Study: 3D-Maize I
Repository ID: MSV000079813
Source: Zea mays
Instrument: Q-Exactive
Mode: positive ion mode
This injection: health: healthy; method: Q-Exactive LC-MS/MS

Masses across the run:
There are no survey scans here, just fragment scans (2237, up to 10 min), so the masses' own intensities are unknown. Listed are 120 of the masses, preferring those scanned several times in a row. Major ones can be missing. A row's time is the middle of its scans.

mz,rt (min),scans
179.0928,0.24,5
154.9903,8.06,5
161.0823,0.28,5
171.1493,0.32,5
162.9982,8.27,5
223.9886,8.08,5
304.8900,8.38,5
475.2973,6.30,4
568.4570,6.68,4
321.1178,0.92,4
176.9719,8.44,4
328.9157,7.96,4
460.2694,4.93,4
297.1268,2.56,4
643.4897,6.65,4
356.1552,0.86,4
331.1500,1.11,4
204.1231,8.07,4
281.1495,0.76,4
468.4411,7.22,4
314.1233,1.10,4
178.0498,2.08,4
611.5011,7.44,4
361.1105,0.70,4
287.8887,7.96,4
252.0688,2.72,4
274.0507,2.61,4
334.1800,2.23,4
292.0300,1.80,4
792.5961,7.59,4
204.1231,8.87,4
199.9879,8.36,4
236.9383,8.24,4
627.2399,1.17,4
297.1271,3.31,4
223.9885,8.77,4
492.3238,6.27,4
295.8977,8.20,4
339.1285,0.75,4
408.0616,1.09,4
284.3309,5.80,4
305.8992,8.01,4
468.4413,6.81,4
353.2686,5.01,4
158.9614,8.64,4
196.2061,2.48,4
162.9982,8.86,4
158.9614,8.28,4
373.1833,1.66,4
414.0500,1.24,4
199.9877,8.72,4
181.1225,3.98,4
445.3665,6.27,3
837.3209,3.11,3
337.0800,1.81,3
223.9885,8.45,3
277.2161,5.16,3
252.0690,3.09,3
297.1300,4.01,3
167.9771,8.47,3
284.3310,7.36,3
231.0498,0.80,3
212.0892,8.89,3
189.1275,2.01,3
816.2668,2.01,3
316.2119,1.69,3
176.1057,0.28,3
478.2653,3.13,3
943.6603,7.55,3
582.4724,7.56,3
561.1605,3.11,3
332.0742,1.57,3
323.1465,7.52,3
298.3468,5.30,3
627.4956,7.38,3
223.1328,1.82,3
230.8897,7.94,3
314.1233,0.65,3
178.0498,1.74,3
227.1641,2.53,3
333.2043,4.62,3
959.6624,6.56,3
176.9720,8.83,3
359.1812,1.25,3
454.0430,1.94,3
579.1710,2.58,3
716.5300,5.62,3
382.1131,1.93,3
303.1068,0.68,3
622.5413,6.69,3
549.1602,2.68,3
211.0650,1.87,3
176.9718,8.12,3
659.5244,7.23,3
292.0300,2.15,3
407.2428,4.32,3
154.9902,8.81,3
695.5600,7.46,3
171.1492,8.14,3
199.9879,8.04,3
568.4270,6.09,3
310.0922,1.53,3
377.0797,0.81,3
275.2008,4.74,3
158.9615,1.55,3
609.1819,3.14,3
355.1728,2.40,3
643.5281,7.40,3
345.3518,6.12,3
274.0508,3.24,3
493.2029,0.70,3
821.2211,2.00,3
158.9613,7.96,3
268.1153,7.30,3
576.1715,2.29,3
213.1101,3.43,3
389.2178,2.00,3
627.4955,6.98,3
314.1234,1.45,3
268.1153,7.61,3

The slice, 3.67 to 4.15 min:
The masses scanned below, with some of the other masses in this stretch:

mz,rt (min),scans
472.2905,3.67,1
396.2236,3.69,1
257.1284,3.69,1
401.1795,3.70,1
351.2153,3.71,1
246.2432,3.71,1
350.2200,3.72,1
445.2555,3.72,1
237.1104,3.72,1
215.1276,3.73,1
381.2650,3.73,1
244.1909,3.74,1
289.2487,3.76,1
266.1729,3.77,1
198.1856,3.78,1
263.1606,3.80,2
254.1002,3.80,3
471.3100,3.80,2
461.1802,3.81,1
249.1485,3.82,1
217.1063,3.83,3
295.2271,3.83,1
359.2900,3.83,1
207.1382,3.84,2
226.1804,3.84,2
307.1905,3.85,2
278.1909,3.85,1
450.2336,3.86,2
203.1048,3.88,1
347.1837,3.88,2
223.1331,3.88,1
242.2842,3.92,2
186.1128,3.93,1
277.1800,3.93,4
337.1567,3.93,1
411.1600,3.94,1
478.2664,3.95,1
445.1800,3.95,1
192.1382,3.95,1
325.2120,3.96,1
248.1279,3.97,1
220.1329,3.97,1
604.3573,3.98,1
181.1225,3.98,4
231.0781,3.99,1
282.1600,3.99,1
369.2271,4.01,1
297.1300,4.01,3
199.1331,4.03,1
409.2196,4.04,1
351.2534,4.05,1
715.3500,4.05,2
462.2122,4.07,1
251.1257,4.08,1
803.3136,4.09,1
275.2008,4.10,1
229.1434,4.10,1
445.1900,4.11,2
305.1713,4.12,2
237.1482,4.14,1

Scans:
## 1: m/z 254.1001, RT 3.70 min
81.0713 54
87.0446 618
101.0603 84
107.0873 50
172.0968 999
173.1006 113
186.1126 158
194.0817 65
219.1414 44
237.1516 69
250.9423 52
[M+Na]+ of C10H17NO5; best candidate, uncertain: 2-[acetyl(2-acetyloxyethyl)amino]ethyl acetate, CC(=O)OCCN(CCOC(C)=O)C(C)=O. Confidence 0.62.
Annotated peaks: m/z 194.0817 C10H12NO3+; m/z 186.1126 C9H16NO3+ (CHNaO2 lost); m/z 172.0968 C8H14NO3+ (C2H3NaO2 lost); m/z 101.0603 C5H9O2+; m/z 87.0446 C4H7O2+
Chance of each structure for C10H17NO5 [M+Na]+: 0.62 2-[acetyl(2-acetyloxyethyl)amino]ethyl acetate, CC(=O)OCCN(CCOC(C)=O)C(C)=O; 0.38 none of these

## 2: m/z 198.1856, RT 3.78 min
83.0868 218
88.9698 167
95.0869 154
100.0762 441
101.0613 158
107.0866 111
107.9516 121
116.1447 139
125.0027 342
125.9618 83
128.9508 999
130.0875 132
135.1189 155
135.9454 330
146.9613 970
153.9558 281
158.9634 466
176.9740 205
Best ion formula, uncertain: C12H24NO+. Possibly formed in the source. Much of the strong signal is not assigned to this ion.

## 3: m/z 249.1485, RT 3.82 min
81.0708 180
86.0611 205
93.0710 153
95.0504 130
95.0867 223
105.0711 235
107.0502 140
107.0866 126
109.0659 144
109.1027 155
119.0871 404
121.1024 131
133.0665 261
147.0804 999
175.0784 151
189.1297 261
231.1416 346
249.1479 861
Composition C15H21O3+; not identified further. This scan alone may not settle the call.

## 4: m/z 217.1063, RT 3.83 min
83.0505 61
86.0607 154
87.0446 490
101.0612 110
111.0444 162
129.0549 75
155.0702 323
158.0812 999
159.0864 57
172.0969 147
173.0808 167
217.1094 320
Best ion formula, uncertain: C10H17O5+. This spectrum alone may not be enough to confirm it.

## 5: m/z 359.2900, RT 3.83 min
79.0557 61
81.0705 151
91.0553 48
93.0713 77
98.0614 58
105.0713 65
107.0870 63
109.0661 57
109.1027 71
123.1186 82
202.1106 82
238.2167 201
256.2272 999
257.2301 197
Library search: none. Tentative formulas, best first: C19H39N2O4+, score 0.36. Low-mass fragments fit 81.0705 C6H9+.

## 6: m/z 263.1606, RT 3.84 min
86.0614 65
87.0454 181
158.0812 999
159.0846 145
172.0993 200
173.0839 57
Best ion formula, uncertain: C11H23N2O5+. Confidence 0.80.
Annotated peaks: m/z 172.0993 C11H12N2+•; m/z 158.0812 C7H12NO3+
Chance of each structure: 0.06 NCCOCCOCCNC(=O)CCCC(=O)O as [M+H]+; 0.06 2-(butanoylamino)-5-ethoxy-5-oxopentanoic acid, CCCC(=O)NC(CCC(=O)OCC)C(=O)O as [M+NH4]+; 0.88 none of these

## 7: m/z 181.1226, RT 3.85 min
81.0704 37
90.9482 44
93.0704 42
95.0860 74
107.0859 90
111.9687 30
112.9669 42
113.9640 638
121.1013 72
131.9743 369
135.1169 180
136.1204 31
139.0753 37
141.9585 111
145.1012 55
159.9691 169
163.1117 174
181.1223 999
Likely formula C11H16O2 ([M+H]+, ion C11H17O2+).

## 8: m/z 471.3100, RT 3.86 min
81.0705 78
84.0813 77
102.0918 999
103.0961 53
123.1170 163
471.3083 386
Best ion formula, uncertain: C24H43N2O7+. Confidence 0.80.
Annotated peaks: m/z 471.3083 C24H43N2O7+ (precursor); m/z 102.0918 C5H12NO+; m/z 84.0813 C5H10N+; m/z 81.0705 C6H9+

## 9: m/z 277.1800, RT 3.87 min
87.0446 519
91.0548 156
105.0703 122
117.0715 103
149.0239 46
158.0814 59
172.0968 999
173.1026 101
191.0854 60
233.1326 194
Best ion formula, uncertain: C17H25O3+. This spectrum alone may not be enough to confirm it. Much of the strong signal is not assigned to this ion.

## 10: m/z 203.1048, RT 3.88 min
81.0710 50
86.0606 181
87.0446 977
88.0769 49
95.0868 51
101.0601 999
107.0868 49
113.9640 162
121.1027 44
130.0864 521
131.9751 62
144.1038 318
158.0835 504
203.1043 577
Composition C11H16NaO2+; not identified further. Another ion of the same compound would help confirm this. Confidence 0.94.
Annotated peaks: m/z 203.1043 C11H16NaO2+ (precursor); m/z 107.0868 C8H11+ (C3H5NaO2 lost); m/z 101.0601 C5H9O2+; m/z 95.0868 C7H11+; m/z 87.0446 C4H7O2+; m/z 81.0710 C6H9+

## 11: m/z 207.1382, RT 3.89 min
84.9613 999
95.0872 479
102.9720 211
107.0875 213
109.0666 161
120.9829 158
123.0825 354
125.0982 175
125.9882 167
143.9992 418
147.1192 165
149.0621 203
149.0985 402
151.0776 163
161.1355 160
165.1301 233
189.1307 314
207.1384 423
Composition C13H19O2+; not identified further. This scan alone may not settle the call. Much of the strong signal is not assigned to this ion.

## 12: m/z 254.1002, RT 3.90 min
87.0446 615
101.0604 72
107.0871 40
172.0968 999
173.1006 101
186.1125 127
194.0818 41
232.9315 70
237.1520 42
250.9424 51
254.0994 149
[M+Na]+ of C10H17NO5; best candidate, uncertain: 2-[acetyl(2-acetyloxyethyl)amino]ethyl acetate, CC(=O)OCCN(CCOC(C)=O)C(C)=O. Confidence 0.63.
Annotated peaks: m/z 254.0994 C10H17NNaO5+ (precursor); m/z 194.0818 C10H12NO3+; m/z 186.1125 C9H16NO3+ (CHNaO2 lost); m/z 172.0968 C8H14NO3+ (C2H3NaO2 lost); m/z 101.0604 C5H9O2+; m/z 87.0446 C4H7O2+
Chance of each structure for C10H17NO5 [M+Na]+: 0.63 2-[acetyl(2-acetyloxyethyl)amino]ethyl acetate, CC(=O)OCCN(CCOC(C)=O)C(C)=O; 0.37 none of these

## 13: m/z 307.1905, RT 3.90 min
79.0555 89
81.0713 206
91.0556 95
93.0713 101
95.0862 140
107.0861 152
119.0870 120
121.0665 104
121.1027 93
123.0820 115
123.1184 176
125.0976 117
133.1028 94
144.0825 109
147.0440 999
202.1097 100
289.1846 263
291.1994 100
Best ion formula, uncertain: C18H27O4+.

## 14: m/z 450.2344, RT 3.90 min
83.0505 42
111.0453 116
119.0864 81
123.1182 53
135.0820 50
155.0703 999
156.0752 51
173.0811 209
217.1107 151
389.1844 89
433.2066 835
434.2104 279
Likely 1,4,7,14,17,20-hexaoxacyclohexacosane-8,13,21,26-tetrone, O=C1CCCCC(=O)OCCOCCOC(=O)CCCCC(=O)OCCOCCO1 (C20H32O10, [M+NH4]+). Confidence 0.72. Class: Carboxylic acids and derivatives.
Annotated peaks: m/z 433.2066 C20H33O10+ (NH3 lost); m/z 217.1107 C13H15NO2+•; m/z 173.0811 C8H13O4+; m/z 155.0703 C8H11O3+; m/z 119.0864 C9H11+; m/z 111.0453 C6H7O2+
Chance of each structure for C20H32O10 [M+NH4]+: 0.72 1,4,7,14,17,20-hexaoxacyclohexacosane-8,13,21,26-tetrone, O=C1CCCCC(=O)OCCOCCOC(=O)CCCCC(=O)OCCOCCO1; 0.28 none of these

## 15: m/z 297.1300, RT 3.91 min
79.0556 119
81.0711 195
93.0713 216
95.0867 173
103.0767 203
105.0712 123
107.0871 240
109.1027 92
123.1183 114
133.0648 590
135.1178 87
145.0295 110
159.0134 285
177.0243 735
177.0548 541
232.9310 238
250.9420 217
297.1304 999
Best ion formula, uncertain: C13H22NaO6+. This spectrum alone may not be enough to confirm it.

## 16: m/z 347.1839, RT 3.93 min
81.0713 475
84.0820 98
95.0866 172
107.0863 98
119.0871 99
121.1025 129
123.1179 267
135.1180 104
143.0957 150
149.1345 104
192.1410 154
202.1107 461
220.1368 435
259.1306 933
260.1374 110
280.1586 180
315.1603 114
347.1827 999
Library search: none. Formula: undetermined. Low-mass fragments fit 135.1180 C10H15+, 107.0863 C8H11+, 95.0866 C7H11+.

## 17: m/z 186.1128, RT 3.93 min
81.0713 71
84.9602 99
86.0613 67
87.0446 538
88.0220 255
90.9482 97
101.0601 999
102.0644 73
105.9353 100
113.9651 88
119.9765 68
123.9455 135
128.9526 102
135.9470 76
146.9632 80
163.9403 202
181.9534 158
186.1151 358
Best ion formula, uncertain: C9H16NO3+. Confidence 0.78.
Annotated peaks: m/z 186.1151 C9H16NO3+ (precursor); m/z 101.0601 C5H9O2+ (C4H7NO lost); m/z 87.0446 C4H7O2+ (C5H9NO lost); m/z 86.0613 C4H8NO+

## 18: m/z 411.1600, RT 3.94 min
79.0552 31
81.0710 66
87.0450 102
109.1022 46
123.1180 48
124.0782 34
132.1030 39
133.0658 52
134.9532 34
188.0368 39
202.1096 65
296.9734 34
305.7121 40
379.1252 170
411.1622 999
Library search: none. Formula: undetermined. Low-mass fragments fit 132.1030 C6H14NO2+, 109.1022 C8H13+, 87.0450 C4H7O2+, 79.0552 C6H7+.

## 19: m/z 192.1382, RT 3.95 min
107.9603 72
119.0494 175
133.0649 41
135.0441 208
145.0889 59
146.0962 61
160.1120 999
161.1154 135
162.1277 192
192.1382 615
Best ion formula, uncertain: C12H18NO+. Confidence 0.83.
Annotated peaks: m/z 192.1382 C12H18NO+ (precursor); m/z 162.1277 C11H16N+ (CH2O lost); m/z 160.1120 C11H14N+ (CH4O lost); m/z 146.0962 C10H12N+ (C2H6O lost); m/z 133.0649 C9H9O+ (C3H9N lost); m/z 119.0494 C8H7O+ (C4H11N lost)

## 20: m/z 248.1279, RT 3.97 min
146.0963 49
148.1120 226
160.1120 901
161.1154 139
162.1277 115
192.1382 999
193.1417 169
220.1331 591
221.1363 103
Composition C14H18NO3+; not identified further. Confidence 1.00.
Annotated peaks: m/z 220.1331 C13H18NO2+ (CO lost); m/z 192.1382 C12H18NO+ (C2O2 lost); m/z 162.1277 C11H16N+ (C3H2O3 lost); m/z 160.1120 C11H14N+ (C3H4O3 lost); m/z 148.1120 C10H14N+; m/z 146.0963 C10H12N+

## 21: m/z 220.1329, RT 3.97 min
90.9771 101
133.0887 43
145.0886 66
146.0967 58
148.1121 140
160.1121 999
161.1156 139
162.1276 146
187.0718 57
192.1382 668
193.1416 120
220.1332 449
Composition C13H18NO2+; not identified further. Confidence 0.95.
Annotated peaks: m/z 220.1332 C13H18NO2+ (precursor); m/z 192.1382 C12H18NO+ (CO lost); m/z 162.1276 C11H16N+ (C2H2O2 lost); m/z 160.1121 C11H14N+ (C2H4O2 lost); m/z 148.1121 C10H14N+ (C3H4O2 lost); m/z 146.0967 C10H12N+ (C3H6O2 lost)

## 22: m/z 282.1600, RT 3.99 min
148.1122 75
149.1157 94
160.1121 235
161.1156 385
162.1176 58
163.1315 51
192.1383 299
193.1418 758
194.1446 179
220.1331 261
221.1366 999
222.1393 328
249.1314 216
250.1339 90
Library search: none. Formula: undetermined. Low-mass fragments fit 160.1121 C11H14N+, 148.1122 C10H14N+.

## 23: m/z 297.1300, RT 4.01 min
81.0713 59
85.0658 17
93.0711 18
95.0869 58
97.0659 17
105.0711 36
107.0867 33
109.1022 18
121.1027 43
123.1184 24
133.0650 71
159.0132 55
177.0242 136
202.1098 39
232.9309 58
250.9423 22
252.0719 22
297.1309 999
Best ion formula, uncertain: C13H22NaO6+. This spectrum alone may not be enough to confirm it.

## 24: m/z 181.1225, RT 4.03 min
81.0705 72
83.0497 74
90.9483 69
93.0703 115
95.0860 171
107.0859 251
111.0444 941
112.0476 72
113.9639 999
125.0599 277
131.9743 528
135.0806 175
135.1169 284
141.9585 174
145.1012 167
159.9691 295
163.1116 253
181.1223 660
Likely formula C11H16O2 ([M+H]+, ion C11H17O2+). Confidence 0.76.
Annotated peaks: m/z 181.1223 C11H17O2+ (precursor); m/z 163.1116 C11H15O+ (H2O lost); m/z 145.1012 C11H13+ (2 H2O lost); m/z 135.1169 C10H15+ (CH2O2 lost); m/z 135.0806 C9H11O+ (C2H6O lost); m/z 125.0599 C7H9O2+ (C4H8 lost); m/z 111.0444 C6H7O2+ (C5H10 lost); m/z 107.0859 C8H11+ (C3H6O2 lost); m/z 95.0860 C7H11+ (C4H6O2 lost); m/z 93.0703 C7H9+ (C4H8O2 lost); m/z 83.0497 C5H7O+ (C6H10O lost); m/z 81.0705 C6H9+

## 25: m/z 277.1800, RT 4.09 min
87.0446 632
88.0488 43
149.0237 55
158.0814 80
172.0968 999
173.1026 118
Best ion formula, uncertain: C17H25O3+. This spectrum alone may not be enough to confirm it. Much of the strong signal is not assigned to this ion.

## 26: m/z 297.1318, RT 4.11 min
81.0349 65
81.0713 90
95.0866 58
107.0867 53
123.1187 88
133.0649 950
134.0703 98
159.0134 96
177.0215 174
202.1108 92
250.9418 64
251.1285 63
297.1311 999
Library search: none. Tentative formulas, best first: C15H21O6+, score 0.22. Low-mass fragments fit 107.0867 C8H11+, 95.0866 C7H11+.

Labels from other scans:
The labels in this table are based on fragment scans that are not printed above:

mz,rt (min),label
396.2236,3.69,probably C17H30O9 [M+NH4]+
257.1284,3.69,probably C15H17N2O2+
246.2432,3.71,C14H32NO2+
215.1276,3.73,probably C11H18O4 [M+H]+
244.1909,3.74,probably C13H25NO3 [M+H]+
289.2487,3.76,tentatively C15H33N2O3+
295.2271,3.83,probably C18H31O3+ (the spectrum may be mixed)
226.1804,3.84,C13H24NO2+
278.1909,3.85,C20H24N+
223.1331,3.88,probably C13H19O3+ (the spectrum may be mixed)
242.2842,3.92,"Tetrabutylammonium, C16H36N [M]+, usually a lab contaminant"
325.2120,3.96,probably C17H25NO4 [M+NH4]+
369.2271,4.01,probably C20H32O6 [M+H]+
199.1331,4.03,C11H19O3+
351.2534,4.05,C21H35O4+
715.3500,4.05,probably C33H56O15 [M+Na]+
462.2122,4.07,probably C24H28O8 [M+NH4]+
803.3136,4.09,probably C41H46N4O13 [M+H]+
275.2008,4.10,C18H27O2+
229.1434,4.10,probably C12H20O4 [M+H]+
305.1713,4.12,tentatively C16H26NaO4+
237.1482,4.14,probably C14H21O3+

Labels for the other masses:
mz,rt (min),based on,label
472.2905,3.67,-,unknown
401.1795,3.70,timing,probably [M+Na]+ of the molecule that gives 396.2236 (C17H30O9)
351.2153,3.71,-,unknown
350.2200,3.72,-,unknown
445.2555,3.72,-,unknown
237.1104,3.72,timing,probably [M+Na]+ of the molecule that gives 215.1276 (C11H18O4)
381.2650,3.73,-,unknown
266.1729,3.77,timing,probably [M+Na]+ of the molecule that gives 244.1909 (C13H25NO3)
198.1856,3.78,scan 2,tentatively C12H24NO+ (the spectrum may be mixed)
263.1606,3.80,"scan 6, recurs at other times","tentatively C11H23N2O5+ (perhaps background, or a peak's tail)"
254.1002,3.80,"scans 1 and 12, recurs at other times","tentatively 2-[acetyl(2-acetyloxyethyl)amino]ethyl acetate, C10H17NO5 [M+Na]+, usually a lab contaminant (perhaps background, or a peak's tail)"
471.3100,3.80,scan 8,tentatively C24H43N2O7+
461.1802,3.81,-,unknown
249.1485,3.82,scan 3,probably C15H21O3+
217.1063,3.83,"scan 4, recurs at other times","tentatively C10H17O5+ (perhaps background, or a peak's tail)"
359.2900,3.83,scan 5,unknown
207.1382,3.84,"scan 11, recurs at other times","probably C13H19O2+ (the spectrum may be mixed) (perhaps background, or a peak's tail)"
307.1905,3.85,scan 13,tentatively C18H27O4+
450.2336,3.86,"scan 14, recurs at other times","likely 1,4,7,14,17,20-hexaoxacyclohexacosane-8,13,21,26-tetrone, C20H32O10 [M+NH4]+, usually a lab contaminant (perhaps background, or a peak's tail)"
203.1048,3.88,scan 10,probably C11H16NaO2+
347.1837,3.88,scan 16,unknown
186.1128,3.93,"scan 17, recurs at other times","tentatively C9H16NO3+ (perhaps background, or a peak's tail)"
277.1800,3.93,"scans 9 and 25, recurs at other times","tentatively C17H25O3+ (the spectrum may be mixed) (perhaps background, or a peak's tail)"
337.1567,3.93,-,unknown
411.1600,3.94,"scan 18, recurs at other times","unknown (perhaps background, or a peak's tail)"
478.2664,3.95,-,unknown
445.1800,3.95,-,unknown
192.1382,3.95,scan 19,tentatively C12H18NO+
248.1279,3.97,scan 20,C14H18NO3+
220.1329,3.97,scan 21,C13H18NO2+
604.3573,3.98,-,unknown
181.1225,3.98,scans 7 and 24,probably C11H16O2 [M+H]+
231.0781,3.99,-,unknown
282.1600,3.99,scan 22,unknown
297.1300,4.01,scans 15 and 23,tentatively C13H22NaO6+
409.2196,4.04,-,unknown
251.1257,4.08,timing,probably [M+Na]+ of the molecule that gives 229.1434 (C12H20O4)
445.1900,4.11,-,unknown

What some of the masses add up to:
- At 3.69 min, 2 masses probably come from one molecule, C17H30O9: 396.2236 [M+NH4]+ and 401.1795 [M+Na]+.
- At 3.73 min, 2 masses probably come from one molecule, C11H18O4: 215.1276 [M+H]+ and 237.1104 [M+Na]+.
- At 3.74 min, 2 masses probably come from one molecule, C13H25NO3: 244.1909 [M+H]+ and 266.1729 [M+Na]+.
- At 4.10 min, 2 masses probably come from one molecule, C12H20O4: 229.1434 [M+H]+ and 251.1257 [M+Na]+.